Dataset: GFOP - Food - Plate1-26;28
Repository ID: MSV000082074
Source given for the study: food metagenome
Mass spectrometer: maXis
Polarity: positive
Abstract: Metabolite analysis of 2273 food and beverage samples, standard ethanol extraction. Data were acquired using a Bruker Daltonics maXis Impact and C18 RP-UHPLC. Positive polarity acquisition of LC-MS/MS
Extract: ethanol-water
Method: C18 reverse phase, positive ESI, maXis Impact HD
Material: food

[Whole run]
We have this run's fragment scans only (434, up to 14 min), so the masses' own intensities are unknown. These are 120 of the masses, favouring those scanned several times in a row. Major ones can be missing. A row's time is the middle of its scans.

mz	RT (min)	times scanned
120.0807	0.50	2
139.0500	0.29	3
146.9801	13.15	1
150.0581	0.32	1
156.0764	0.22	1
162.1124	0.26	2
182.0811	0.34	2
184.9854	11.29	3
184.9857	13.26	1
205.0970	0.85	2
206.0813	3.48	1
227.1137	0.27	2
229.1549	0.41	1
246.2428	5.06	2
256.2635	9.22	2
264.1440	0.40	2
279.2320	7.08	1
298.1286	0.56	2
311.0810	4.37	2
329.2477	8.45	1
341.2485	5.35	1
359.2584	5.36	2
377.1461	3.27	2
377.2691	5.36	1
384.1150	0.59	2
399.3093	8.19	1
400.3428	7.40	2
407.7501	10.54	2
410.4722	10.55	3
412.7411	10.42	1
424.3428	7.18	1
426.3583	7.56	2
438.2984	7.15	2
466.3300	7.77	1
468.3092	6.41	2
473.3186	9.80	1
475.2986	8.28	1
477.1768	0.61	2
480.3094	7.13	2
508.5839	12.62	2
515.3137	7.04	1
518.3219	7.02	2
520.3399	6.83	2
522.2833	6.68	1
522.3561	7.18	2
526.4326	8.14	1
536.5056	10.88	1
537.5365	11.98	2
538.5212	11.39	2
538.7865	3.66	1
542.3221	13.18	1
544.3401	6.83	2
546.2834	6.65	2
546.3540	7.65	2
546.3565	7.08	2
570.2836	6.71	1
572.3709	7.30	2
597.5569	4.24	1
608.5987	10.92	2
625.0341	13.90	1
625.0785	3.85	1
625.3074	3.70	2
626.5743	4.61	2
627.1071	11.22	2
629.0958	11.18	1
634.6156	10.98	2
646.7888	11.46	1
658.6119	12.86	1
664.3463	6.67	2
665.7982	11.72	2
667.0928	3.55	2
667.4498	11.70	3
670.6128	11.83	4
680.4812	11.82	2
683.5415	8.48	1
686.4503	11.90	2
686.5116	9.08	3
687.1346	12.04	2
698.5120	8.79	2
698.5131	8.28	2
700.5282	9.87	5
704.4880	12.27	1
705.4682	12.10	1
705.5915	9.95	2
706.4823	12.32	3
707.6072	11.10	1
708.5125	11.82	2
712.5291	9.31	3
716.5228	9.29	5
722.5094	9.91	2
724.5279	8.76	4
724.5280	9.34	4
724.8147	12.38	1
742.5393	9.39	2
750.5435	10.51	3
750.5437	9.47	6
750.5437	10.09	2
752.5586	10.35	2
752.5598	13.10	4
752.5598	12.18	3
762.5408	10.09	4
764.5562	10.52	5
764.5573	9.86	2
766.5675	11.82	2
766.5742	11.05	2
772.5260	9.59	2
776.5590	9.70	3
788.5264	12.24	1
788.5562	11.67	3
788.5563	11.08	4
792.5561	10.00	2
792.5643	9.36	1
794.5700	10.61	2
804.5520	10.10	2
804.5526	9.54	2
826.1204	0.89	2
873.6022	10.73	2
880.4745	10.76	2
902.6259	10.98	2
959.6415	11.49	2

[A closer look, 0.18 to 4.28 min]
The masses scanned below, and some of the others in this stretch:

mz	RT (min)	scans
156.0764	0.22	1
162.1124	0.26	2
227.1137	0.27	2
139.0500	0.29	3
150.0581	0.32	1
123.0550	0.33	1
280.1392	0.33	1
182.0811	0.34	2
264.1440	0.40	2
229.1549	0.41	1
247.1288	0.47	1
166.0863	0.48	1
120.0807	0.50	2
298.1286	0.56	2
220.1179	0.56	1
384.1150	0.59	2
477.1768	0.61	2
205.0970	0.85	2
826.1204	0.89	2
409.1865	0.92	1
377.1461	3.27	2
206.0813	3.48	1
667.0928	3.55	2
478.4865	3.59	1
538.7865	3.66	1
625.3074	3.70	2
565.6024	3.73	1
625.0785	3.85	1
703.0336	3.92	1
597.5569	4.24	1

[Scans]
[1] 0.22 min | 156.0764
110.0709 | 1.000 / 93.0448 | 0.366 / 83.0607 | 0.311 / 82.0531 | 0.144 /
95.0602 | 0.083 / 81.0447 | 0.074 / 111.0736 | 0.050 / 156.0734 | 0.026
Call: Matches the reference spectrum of histidine. Formula C6H9N3O2, ion [M+H]+, structure NC(Cc1cnc[nH]1)C(=O)O. (Carboxylic acids and derivatives).
Peak assignments:
m/z 110.0709 C5H8N3+ histidine immonium
m/z 95.0602 C5H7N2+ loss of CH3NO2
m/z 93.0448 C5H5N2+ loss of CH5NO2
m/z 83.0607 C4H7N2+ loss of C2H3NO2
m/z 81.0447 C4H5N2+ loss of C2H5NO2

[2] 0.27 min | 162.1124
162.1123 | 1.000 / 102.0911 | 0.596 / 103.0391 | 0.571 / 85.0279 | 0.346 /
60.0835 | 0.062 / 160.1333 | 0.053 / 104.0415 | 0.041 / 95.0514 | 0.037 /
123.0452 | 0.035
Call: Composition C7H16NO3+; not identified further. (p = 1.00).
Peak assignments:
m/z 162.1123 C7H16NO3+ precursor
m/z 103.0391 C4H7O3+ loss of C3H9N
m/z 102.0911 C5H12NO+ loss of C2H4O2
m/z 85.0279 C4H5O2+

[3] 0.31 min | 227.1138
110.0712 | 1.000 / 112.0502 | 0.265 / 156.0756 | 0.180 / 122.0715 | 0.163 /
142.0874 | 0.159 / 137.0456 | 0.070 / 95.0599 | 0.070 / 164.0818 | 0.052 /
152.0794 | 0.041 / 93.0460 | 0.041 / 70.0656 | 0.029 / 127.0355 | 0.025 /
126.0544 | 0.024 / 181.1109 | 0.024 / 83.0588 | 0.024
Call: Level 3: C9H14N4O3 | [M+H]+ | Carnosine or isomer | NCCC(O)=NC(Cc1cnc[nH]1)C(=O)O. (Peptidomimetics).
Peak assignments:
m/z 164.0818 C8H10N3O+ loss of CH5NO2
m/z 122.0715 C6H8N3+ loss of C3H7NO3
m/z 110.0712 C5H8N3+ loss of C4H7NO3
m/z 95.0599 C5H7N2+ loss of C4H8N2O3

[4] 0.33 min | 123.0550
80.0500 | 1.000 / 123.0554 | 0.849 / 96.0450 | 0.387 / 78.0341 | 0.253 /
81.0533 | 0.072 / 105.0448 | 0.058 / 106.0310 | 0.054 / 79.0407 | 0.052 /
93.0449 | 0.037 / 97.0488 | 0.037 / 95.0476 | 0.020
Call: [M+H]+ of C6H6N2O: Nicotinamide, NC(=O)c1cccnc1. (p = 0.91). Likely class: Pyridines and derivatives.
Candidates for C6H6N2O [M+H]+, with the chance of each:
Nicotinamide, NC(=O)c1cccnc1 0.91
not listed 0.09
Peak assignments:
m/z 123.0554 C6H7N2O+ precursor
m/z 105.0448 C6H5N2+ loss of H2O
m/z 96.0450 C5H6NO+ loss of HCN
m/z 80.0500 C5H6N+ loss of HNCO
m/z 78.0341 C5H4N+ loss of CH3NO

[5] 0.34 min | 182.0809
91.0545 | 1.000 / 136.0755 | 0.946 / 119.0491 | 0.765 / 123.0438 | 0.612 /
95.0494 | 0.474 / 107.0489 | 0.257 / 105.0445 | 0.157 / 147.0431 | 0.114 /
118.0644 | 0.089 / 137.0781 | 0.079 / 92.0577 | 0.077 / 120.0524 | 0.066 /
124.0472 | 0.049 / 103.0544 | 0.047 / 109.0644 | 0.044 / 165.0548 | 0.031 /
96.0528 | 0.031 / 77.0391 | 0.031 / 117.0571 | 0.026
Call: Tyrosine, C9H11NO3, [M+H]+, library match (level 2). SMILES C(N)(Cc1ccc(O)cc1)C(=O)O. Compound class: Carboxylic acids and derivatives.
Peak assignments:
m/z 165.0548 C9H9O3+ loss of NH3
m/z 147.0431 C9H7O2+ loss of H2O + NH3
m/z 136.0755 C8H10NO+ tyrosine immonium
m/z 123.0438 C7H7O2+ loss of C2H5NO
m/z 119.0491 C8H7O+ loss of CH5NO2
m/z 118.0644 C8H8N+ loss of CH2O2 + H2O
m/z 109.0644 C7H9O+ loss of C2H3NO2
m/z 107.0489 C7H7O+ hydroxybenzyl
m/z 103.0544 C8H7+ loss of CH5NO3
m/z 95.0494 C6H7O+ loss of C3H5NO2
m/z 91.0545 C7H7+ benzyl/tropylium
m/z 77.0391 C6H5+ phenyl

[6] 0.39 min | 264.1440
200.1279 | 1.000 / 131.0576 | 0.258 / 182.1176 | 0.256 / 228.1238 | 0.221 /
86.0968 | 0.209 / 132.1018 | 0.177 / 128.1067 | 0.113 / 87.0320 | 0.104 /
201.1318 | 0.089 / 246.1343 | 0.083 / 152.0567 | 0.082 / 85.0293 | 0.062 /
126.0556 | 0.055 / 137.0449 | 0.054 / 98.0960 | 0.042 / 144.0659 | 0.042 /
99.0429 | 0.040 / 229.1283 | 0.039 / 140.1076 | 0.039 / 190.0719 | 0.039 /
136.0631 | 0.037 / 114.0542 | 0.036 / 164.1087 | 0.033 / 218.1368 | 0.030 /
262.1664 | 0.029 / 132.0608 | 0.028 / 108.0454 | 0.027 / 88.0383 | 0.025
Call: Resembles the [M+H]+ spectrum of a known compound (CC(C)(C)C(N)C(=O)OCC(=O)C(O)C(O)C(O)CO, m/z 294.1547); the precursor differs by -CH2O. Formula C11H21NO6, [M+H]+. Treat the relationship as a lead only.
Peak assignments:
m/z 246.1343 C11H20NO5+ loss of H2O
m/z 228.1238 C11H18NO4+ loss of 2 H2O
m/z 200.1279 C10H18NO3+ loss of CH2O2 + H2O
m/z 182.1176 C10H16NO2+
m/z 140.1076 C8H14NO+ loss of C3H8O5
m/z 132.1018 C6H14NO2+ loss of C5H8O4
m/z 128.1067 C7H14NO+ loss of C4H8O5
m/z 126.0556 C6H8NO2+
m/z 98.0960 C6H12N+ loss of C5H10O6
m/z 86.0968 C5H12N+ loss of C6H10O6
m/z 85.0293 C4H5O2+ loss of C7H17NO4

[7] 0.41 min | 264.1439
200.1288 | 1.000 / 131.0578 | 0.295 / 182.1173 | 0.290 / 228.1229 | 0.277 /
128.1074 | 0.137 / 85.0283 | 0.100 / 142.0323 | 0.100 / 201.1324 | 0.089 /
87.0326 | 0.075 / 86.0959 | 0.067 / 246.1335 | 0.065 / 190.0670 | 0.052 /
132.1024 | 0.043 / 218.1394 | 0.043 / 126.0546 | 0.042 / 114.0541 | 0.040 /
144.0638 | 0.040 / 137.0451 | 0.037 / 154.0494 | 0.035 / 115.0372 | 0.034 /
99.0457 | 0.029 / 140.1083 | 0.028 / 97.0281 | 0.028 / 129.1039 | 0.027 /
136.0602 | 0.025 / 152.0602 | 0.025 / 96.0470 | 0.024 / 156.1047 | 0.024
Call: Ion C11H22NO6+, likely [M+H]+ of C11H21NO6; structure open. (p = 0.98). Likely class: Carboxylic acids and derivatives.
Candidates for C11H21NO6 [M+H]+, with the chance of each:
CC(C)CC(NCC(=O)C(O)C(O)CO)C(=O)O 0.19
CC(C)CC(NCC1(O)OCC(O)C1O)C(=O)O (in silico) 0.16
not listed 0.65
Peak assignments:
m/z 246.1335 C11H20NO5+ loss of H2O
m/z 228.1229 C11H18NO4+ loss of 2 H2O
m/z 218.1394 C10H20NO4+ loss of CH2O2
m/z 200.1288 C10H18NO3+ loss of CH2O2 + H2O
m/z 182.1173 C10H16NO2+
m/z 132.1024 C6H14NO2+ loss of C5H8O4
m/z 128.1074 C7H14NO+ loss of C4H8O5
m/z 126.0546 C6H8NO2+
m/z 86.0959 C5H12N+ loss of C6H10O6
m/z 85.0283 C4H5O2+ loss of C7H17NO4

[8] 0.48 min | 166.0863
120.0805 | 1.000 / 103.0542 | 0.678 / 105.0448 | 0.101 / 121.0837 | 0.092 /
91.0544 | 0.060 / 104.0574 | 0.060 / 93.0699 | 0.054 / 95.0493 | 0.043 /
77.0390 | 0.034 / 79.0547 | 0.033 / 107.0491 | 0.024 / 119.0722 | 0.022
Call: [M+H]+ of Phenylalanine (C9H11NO2); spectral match. NC(Cc1ccccc1)C(=O)O. Class: Organic acids and derivatives > Carboxylic acids and derivatives.
Peak assignments:
m/z 120.0805 C8H10N+ phenylalanine immonium
m/z 103.0542 C8H7+ loss of CH5NO2
m/z 95.0493 C6H7O+ loss of C3H5NO
m/z 93.0699 C7H9+ loss of C2H3NO2
m/z 91.0544 C7H7+ benzyl/tropylium
m/z 79.0547 C6H7+ loss of C3H5NO2

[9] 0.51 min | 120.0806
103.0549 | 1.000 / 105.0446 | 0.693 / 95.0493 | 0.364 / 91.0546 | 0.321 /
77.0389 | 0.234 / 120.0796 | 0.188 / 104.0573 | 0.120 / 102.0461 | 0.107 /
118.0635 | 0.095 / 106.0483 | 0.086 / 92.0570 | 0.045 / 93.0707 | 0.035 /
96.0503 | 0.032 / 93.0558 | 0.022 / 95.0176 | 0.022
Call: Composition C8H10N+; not identified further. May be an in-source fragment. (p = 0.95).
Peak assignments:
m/z 120.0796 C8H10N+ precursor
m/z 103.0549 C8H7+ loss of NH3
m/z 102.0461 C8H6+•
m/z 91.0546 C7H7+ loss of CH3N
m/z 77.0389 C6H5+ loss of C2H5N

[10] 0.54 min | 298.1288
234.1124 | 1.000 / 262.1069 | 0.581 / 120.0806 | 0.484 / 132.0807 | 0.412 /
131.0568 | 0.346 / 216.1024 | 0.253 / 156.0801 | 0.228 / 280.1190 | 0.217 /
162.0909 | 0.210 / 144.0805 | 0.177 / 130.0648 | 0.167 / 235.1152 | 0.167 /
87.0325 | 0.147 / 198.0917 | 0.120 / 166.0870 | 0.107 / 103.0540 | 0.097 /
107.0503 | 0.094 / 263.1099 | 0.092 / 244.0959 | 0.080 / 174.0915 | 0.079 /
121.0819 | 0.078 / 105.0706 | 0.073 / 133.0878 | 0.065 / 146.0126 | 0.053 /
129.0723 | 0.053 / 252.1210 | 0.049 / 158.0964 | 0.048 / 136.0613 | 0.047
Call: Ion C14H20NO6+, likely [M+H]+ of C14H19NO6; structure open. (p = 0.98). Likely class: Carboxylic acids and derivatives.
Candidates for C14H19NO6 [M+H]+, with the chance of each:
O=C(O)C(Cc1ccccc1)NCC1(O)OCC(O)C1O 0.28
O=CC(NC(Cc1ccccc1)C(=O)O)C(O)C(O)CO (in silico) 0.05
O=C(O)C(Cc1ccccc1)N=CC(O)C(O)C(O)CO (in silico) 0.03
not listed 0.64
Peak assignments:
m/z 262.1069 C14H16NO4+ loss of 2 H2O
m/z 244.0959 C14H14NO3+ loss of 3 H2O
m/z 234.1124 C13H16NO3+ loss of CH2O2 + H2O
m/z 216.1024 C13H14NO2+
m/z 198.0917 C13H12NO+
m/z 174.0915 C11H12NO+ loss of C3H8O5
m/z 166.0870 C9H12NO2+ loss of C5H8O4
m/z 162.0909 C10H12NO+ loss of C4H8O5
m/z 158.0964 C11H12N+ loss of C3H8O6
m/z 156.0801 C11H10N+
m/z 144.0805 C10H10N+ loss of C4H10O6
m/z 132.0807 C9H10N+ loss of C5H10O6
m/z 130.0648 C9H8N+ loss of C5H12O6
m/z 120.0806 C8H10N+ loss of C6H10O6
m/z 105.0706 C8H9+ loss of C6H11NO6
m/z 103.0540 C8H7+ loss of C6H13NO6

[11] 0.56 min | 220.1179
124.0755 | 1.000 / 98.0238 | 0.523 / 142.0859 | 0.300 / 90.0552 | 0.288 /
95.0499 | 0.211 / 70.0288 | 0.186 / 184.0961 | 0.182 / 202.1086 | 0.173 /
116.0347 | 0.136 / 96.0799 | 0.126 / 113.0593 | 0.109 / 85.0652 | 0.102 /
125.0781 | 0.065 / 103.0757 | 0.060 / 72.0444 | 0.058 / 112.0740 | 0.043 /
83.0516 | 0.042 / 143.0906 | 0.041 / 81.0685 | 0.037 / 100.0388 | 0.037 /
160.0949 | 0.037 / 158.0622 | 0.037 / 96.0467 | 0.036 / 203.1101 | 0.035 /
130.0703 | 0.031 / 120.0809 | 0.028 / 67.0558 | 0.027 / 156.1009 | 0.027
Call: Formula C9H17NO5, ion [M+H]+. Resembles pantothenic acid (CC(C)(CO)C(O)C(=O)NCCC(=O)O) but not peak for peak; possibly an isomer. Compound class: Organic oxygen compounds > Organooxygen compounds.
Peak assignments:
m/z 184.0961 C9H14NO3+ loss of 2 H2O
m/z 156.1009 C8H14NO2+ loss of CH2O2 + H2O
m/z 142.0859 C7H12NO2+ loss of C2H6O3
m/z 124.0755 C7H10NO+
m/z 116.0347 C4H6NO3+ loss of C5H12O2
m/z 113.0593 C6H9O2+ loss of C3H9NO3
m/z 103.0757 C5H11O2+ loss of C4H7NO3
m/z 100.0388 C4H6NO2+ loss of C5H12O3
m/z 98.0238 C4H4NO2+
m/z 96.0799 C6H10N+ loss of C3H8O5
m/z 95.0499 C6H7O+
m/z 90.0552 C3H8NO2+ loss of C6H10O3
m/z 85.0652 C5H9O+ loss of C4H9NO4
m/z 72.0444 C3H6NO+ loss of C6H12O4
m/z 70.0288 C3H4NO+ loss of C6H14O4

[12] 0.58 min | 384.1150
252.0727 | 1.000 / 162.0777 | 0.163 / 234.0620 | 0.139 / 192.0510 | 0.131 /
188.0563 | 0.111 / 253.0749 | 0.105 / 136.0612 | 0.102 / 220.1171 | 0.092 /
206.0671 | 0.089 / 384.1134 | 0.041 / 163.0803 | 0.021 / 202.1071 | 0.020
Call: S-N6-succinyladenosine, C14H17N5O8, [M+H]+, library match (level 2). SMILES n1cnc2c(ncn2C2OC(CO)C(O)C2O)c1NC(CC(=O)O)C(=O)O. Compound class: Purine nucleosides.
Peak assignments:
m/z 384.1134 C14H18N5O8+ precursor
m/z 252.0727 C9H10N5O4+ loss of C5H8O4
m/z 234.0620 C9H8N5O3+ loss of C5H10O5
m/z 206.0671 C8H8N5O2+ loss of C6H10O6
m/z 188.0563 C8H6N5O+ loss of C6H12O7
m/z 162.0777 C7H8N5+

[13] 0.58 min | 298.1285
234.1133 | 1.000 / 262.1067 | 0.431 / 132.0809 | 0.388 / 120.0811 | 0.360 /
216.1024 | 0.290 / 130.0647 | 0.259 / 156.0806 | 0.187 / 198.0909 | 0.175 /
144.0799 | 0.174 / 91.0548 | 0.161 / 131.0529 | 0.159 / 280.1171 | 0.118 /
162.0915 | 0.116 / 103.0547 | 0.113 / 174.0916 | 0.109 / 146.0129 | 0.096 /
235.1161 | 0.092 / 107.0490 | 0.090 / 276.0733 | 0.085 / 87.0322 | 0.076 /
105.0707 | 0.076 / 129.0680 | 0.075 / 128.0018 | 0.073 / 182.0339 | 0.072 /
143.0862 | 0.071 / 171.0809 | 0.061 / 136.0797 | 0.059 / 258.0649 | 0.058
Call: Ion C14H20NO6+, likely [M+H]+ of C14H19NO6; structure open. (p = 0.97). Likely class: Carboxylic acids and derivatives.
Candidates for C14H19NO6 [M+H]+, with the chance of each:
O=C(O)C(Cc1ccccc1)NCC1(O)OCC(O)C1O 0.28
O=CC(NC(Cc1ccccc1)C(=O)O)C(O)C(O)CO (in silico) 0.05
O=C(O)C(Cc1ccccc1)N=CC(O)C(O)C(O)CO (in silico) 0.03
not listed 0.64
Peak assignments:
m/z 280.1171 C14H18NO5+ loss of H2O
m/z 262.1067 C14H16NO4+ loss of 2 H2O
m/z 234.1133 C13H16NO3+ loss of CH2O2 + H2O
m/z 216.1024 C13H14NO2+
m/z 198.0909 C13H12NO+
m/z 174.0916 C11H12NO+ loss of C3H8O5
m/z 171.0809 C12H11O+
m/z 162.0915 C10H12NO+ loss of C4H8O5
m/z 156.0806 C11H10N+
m/z 144.0799 C10H10N+ loss of C4H10O6
m/z 143.0862 C11H11+ loss of C3H9NO6
m/z 132.0809 C9H10N+ loss of C5H10O6
m/z 130.0647 C9H8N+ loss of C5H12O6
m/z 120.0811 C8H10N+ loss of C6H10O6
m/z 107.0490 C7H7O+ loss of C7H13NO5
m/z 105.0707 C8H9+ loss of C6H11NO6
m/z 103.0547 C8H7+ loss of C6H13NO6
m/z 91.0548 C7H7+

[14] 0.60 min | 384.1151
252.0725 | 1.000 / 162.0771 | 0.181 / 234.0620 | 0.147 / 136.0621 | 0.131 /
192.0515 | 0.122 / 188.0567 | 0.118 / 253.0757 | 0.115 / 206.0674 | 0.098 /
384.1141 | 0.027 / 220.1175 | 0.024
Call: [M+H]+ of S-N6-succinyladenosine (C14H17N5O8); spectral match. O=C(O)CC(Nc1ncnc2c1ncn2C1OC(CO)C(O)C1O)C(=O)O. Compound class: Purine nucleosides.
Peak assignments:
m/z 384.1141 C14H18N5O8+ precursor
m/z 252.0725 C9H10N5O4+ loss of C5H8O4
m/z 234.0620 C9H8N5O3+ loss of C5H10O5
m/z 206.0674 C8H8N5O2+ loss of C6H10O6
m/z 192.0515 C7H6N5O2+ loss of C7H12O6
m/z 188.0567 C8H6N5O+ loss of C6H12O7
m/z 162.0771 C7H8N5+
m/z 136.0621 C5H6N5+ protonated adenine

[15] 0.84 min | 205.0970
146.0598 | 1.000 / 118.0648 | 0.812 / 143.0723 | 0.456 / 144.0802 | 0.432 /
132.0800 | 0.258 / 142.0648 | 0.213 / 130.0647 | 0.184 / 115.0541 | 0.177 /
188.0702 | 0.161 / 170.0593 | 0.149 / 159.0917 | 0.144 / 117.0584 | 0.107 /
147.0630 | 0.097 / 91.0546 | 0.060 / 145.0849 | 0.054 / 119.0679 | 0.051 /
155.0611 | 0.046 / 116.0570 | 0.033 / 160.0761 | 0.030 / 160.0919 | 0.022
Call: [M+H]+ of Tryptophan (C11H12N2O2); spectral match. NC(Cc1c[nH]c2ccccc12)C(=O)O. (Organoheterocyclic compounds / Indoles and derivatives).
Peak assignments:
m/z 188.0702 C11H10NO2+ loss of NH3
m/z 170.0593 C11H8NO+ loss of H2O + NH3
m/z 159.0917 C10H11N2+ tryptophan immonium
m/z 146.0598 C9H8NO+ loss of C2H5NO
m/z 144.0802 C10H10N+ loss of CH3NO2
m/z 143.0723 C10H9N+•
m/z 142.0648 C10H8N+ loss of CH5NO2
m/z 132.0800 C9H10N+ loss of C2H3NO2
m/z 130.0647 C9H8N+ indolylmethyl (quinolinium)
m/z 118.0648 C8H8N+ loss of C3H5NO2
m/z 115.0541 C9H7+ loss of C2H6N2O2
m/z 91.0546 C7H7+ loss of C4H6N2O2

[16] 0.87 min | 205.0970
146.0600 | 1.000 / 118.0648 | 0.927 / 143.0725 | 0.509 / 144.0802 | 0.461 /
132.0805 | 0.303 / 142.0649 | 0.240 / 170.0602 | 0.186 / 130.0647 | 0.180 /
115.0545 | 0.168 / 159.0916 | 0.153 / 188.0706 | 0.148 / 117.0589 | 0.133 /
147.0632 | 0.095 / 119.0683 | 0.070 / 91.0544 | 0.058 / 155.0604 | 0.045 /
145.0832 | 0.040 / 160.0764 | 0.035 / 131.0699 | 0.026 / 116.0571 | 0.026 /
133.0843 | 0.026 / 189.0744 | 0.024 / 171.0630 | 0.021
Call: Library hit: Tryptophan; C11H12N2O2; [M+H]+; NC(Cc1c[nH]c2ccccc12)C(=O)O. Compound class: Indoles and derivatives.
Peak assignments:
m/z 188.0706 C11H10NO2+ loss of NH3
m/z 170.0602 C11H8NO+ loss of H2O + NH3
m/z 159.0916 C10H11N2+ tryptophan immonium
m/z 146.0600 C9H8NO+ loss of C2H5NO
m/z 144.0802 C10H10N+ loss of CH3NO2
m/z 143.0725 C10H9N+•
m/z 142.0649 C10H8N+ loss of CH5NO2
m/z 132.0805 C9H10N+ loss of C2H3NO2
m/z 130.0647 C9H8N+ indolylmethyl (quinolinium)
m/z 118.0648 C8H8N+ loss of C3H5NO2
m/z 115.0545 C9H7+ loss of C2H6N2O2
m/z 91.0544 C7H7+ loss of C4H6N2O2

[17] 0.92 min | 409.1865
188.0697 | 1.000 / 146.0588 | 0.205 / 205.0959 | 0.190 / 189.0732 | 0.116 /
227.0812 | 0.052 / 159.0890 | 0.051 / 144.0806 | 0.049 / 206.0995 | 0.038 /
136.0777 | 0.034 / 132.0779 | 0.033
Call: Appears at about the same time as scan 15, and the two masses fit one molecule, C11H12N2O2, as [M+H]+ there and [2M+H]+ here. So this ion is probably C22H25N4O4+.
Peak assignments:
m/z 227.0812 C13H11N2O2+ loss of C9H14N2O2
m/z 188.0697 C11H10NO2+
m/z 146.0588 C7H6N4+•
m/z 144.0806 C10H10N+

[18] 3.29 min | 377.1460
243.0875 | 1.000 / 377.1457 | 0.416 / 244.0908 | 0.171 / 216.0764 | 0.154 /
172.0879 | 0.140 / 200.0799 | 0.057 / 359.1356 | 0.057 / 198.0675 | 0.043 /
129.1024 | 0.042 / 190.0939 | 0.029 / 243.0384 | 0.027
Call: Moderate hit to Riboflavin, Cc1cc2nc3c(=O)[nH]c(=O)nc-3n(CC(O)C(O)C(O)CO)c2cc1C; C17H20N4O6 as [M+H]+. The formula is firmer than the structure. Class: Pteridines and derivatives.
Peak assignments:
m/z 377.1457 C17H21N4O6+ precursor
m/z 359.1356 C17H19N4O5+ loss of H2O
m/z 243.0875 C12H11N4O2+ loss of C5H10O4
m/z 172.0879 C12H12O+•

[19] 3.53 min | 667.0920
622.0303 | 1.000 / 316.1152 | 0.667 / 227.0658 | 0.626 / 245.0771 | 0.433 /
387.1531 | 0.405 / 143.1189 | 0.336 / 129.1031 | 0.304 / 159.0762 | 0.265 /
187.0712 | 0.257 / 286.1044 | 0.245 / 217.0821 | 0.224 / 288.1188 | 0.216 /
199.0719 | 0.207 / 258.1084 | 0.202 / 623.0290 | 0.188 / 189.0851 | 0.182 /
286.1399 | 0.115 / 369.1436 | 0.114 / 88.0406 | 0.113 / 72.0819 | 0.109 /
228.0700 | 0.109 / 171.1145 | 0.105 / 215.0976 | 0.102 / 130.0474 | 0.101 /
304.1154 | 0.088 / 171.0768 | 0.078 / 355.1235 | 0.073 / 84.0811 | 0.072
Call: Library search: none. Formula candidates: C19H25N8O15P2+ 0.43. Small ions: 159.0762 C6H11N2O3+, 84.0811 C5H10N+.

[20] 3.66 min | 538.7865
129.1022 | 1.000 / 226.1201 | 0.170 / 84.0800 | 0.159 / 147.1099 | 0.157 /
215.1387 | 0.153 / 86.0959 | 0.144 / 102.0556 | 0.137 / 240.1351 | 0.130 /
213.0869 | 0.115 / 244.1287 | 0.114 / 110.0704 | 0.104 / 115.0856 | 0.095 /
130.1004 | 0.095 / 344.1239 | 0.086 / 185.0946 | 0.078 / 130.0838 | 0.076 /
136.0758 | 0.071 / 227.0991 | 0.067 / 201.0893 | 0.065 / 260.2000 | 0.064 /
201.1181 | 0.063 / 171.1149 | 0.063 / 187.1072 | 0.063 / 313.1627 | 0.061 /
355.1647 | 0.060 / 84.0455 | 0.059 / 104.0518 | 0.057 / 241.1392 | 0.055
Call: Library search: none. Formula: undetermined. Small ions: 136.0758 C8H10NO+, 129.1022 C6H13N2O+, 110.0704 C5H8N3+, 102.0556 C4H8NO2+, 86.0959 C5H12N+, 84.0800 C5H10N+.

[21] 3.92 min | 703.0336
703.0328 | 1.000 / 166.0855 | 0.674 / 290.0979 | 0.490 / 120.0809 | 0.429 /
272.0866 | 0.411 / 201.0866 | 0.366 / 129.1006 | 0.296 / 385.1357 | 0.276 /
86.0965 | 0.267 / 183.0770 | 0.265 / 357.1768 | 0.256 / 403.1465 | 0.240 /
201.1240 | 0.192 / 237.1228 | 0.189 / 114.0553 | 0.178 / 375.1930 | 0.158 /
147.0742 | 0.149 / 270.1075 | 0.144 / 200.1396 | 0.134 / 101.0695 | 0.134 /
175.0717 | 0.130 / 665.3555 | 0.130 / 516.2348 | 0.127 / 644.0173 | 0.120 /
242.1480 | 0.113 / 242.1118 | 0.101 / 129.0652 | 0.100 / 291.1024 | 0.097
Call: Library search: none. Formula: undetermined. Small ions: 129.0652 C5H9N2O2+, 120.0809 C8H10N+, 114.0553 C5H8NO2+, 86.0965 C5H12N+.

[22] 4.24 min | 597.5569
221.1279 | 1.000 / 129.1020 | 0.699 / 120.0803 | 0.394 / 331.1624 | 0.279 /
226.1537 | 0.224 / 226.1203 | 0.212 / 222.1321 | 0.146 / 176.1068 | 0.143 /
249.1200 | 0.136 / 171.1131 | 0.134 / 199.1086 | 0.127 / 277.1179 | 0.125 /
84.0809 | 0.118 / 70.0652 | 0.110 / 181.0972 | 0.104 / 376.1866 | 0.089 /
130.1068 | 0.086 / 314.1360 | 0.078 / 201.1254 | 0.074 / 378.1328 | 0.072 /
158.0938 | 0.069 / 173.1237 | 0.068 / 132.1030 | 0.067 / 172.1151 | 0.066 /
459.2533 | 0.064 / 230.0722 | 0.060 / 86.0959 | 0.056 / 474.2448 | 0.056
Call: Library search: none. Formula candidates: C36H73N2O4+ 0.31. Small ions: 129.1020 C6H13N2O+, 120.0803 C8H10N+, 86.0959 C5H12N+, 84.0809 C5H10N+, 70.0652 C4H8N+.

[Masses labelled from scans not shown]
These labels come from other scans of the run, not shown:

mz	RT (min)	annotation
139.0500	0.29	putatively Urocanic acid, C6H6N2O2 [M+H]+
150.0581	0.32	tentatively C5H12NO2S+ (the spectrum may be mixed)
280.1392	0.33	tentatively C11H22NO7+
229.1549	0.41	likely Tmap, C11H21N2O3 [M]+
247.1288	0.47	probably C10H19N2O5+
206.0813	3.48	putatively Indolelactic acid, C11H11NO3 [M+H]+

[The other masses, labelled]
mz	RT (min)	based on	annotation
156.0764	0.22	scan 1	putatively histidine, C6H9N3O2 [M+H]+
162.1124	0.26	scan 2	C7H16NO3+
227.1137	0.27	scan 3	tentatively Carnosine or an isomer, C9H14N4O3 [M+H]+
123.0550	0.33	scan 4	Nicotinamide, C6H6N2O [M+H]+
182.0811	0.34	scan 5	putatively Tyrosine, C9H11NO3 [M+H]+
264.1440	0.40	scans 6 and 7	probably C11H21NO6 [M+H]+
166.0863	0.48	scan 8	putatively Phenylalanine, C9H11NO2 [M+H]+
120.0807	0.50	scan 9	probably C8H10N+
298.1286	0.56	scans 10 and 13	probably C14H19NO6 [M+H]+
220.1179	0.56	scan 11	tentatively pantothenic acid or an isomer, C9H17NO5 [M+H]+
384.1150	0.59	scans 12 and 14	putatively S-N6-succinyladenosine, C14H17N5O8 [M+H]+
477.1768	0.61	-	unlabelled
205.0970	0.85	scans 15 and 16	putatively Tryptophan, C11H12N2O2 [M+H]+
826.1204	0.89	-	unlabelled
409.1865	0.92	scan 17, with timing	probably [2M+H]+ of the molecule that gives 205.0970 (putatively Tryptophan)
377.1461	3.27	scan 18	tentatively Riboflavin or an isomer, C17H20N4O6 [M+H]+
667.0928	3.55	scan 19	unlabelled
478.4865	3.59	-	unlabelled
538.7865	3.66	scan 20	unlabelled
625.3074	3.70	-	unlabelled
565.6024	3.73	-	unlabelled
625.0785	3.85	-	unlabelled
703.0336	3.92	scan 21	unlabelled
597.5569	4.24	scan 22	unlabelled

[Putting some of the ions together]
- At 0.85 min, 2 masses probably come from one molecule, putatively Tryptophan (C11H12N2O2): 205.0970 [M+H]+ and 409.1865 [2M+H]+.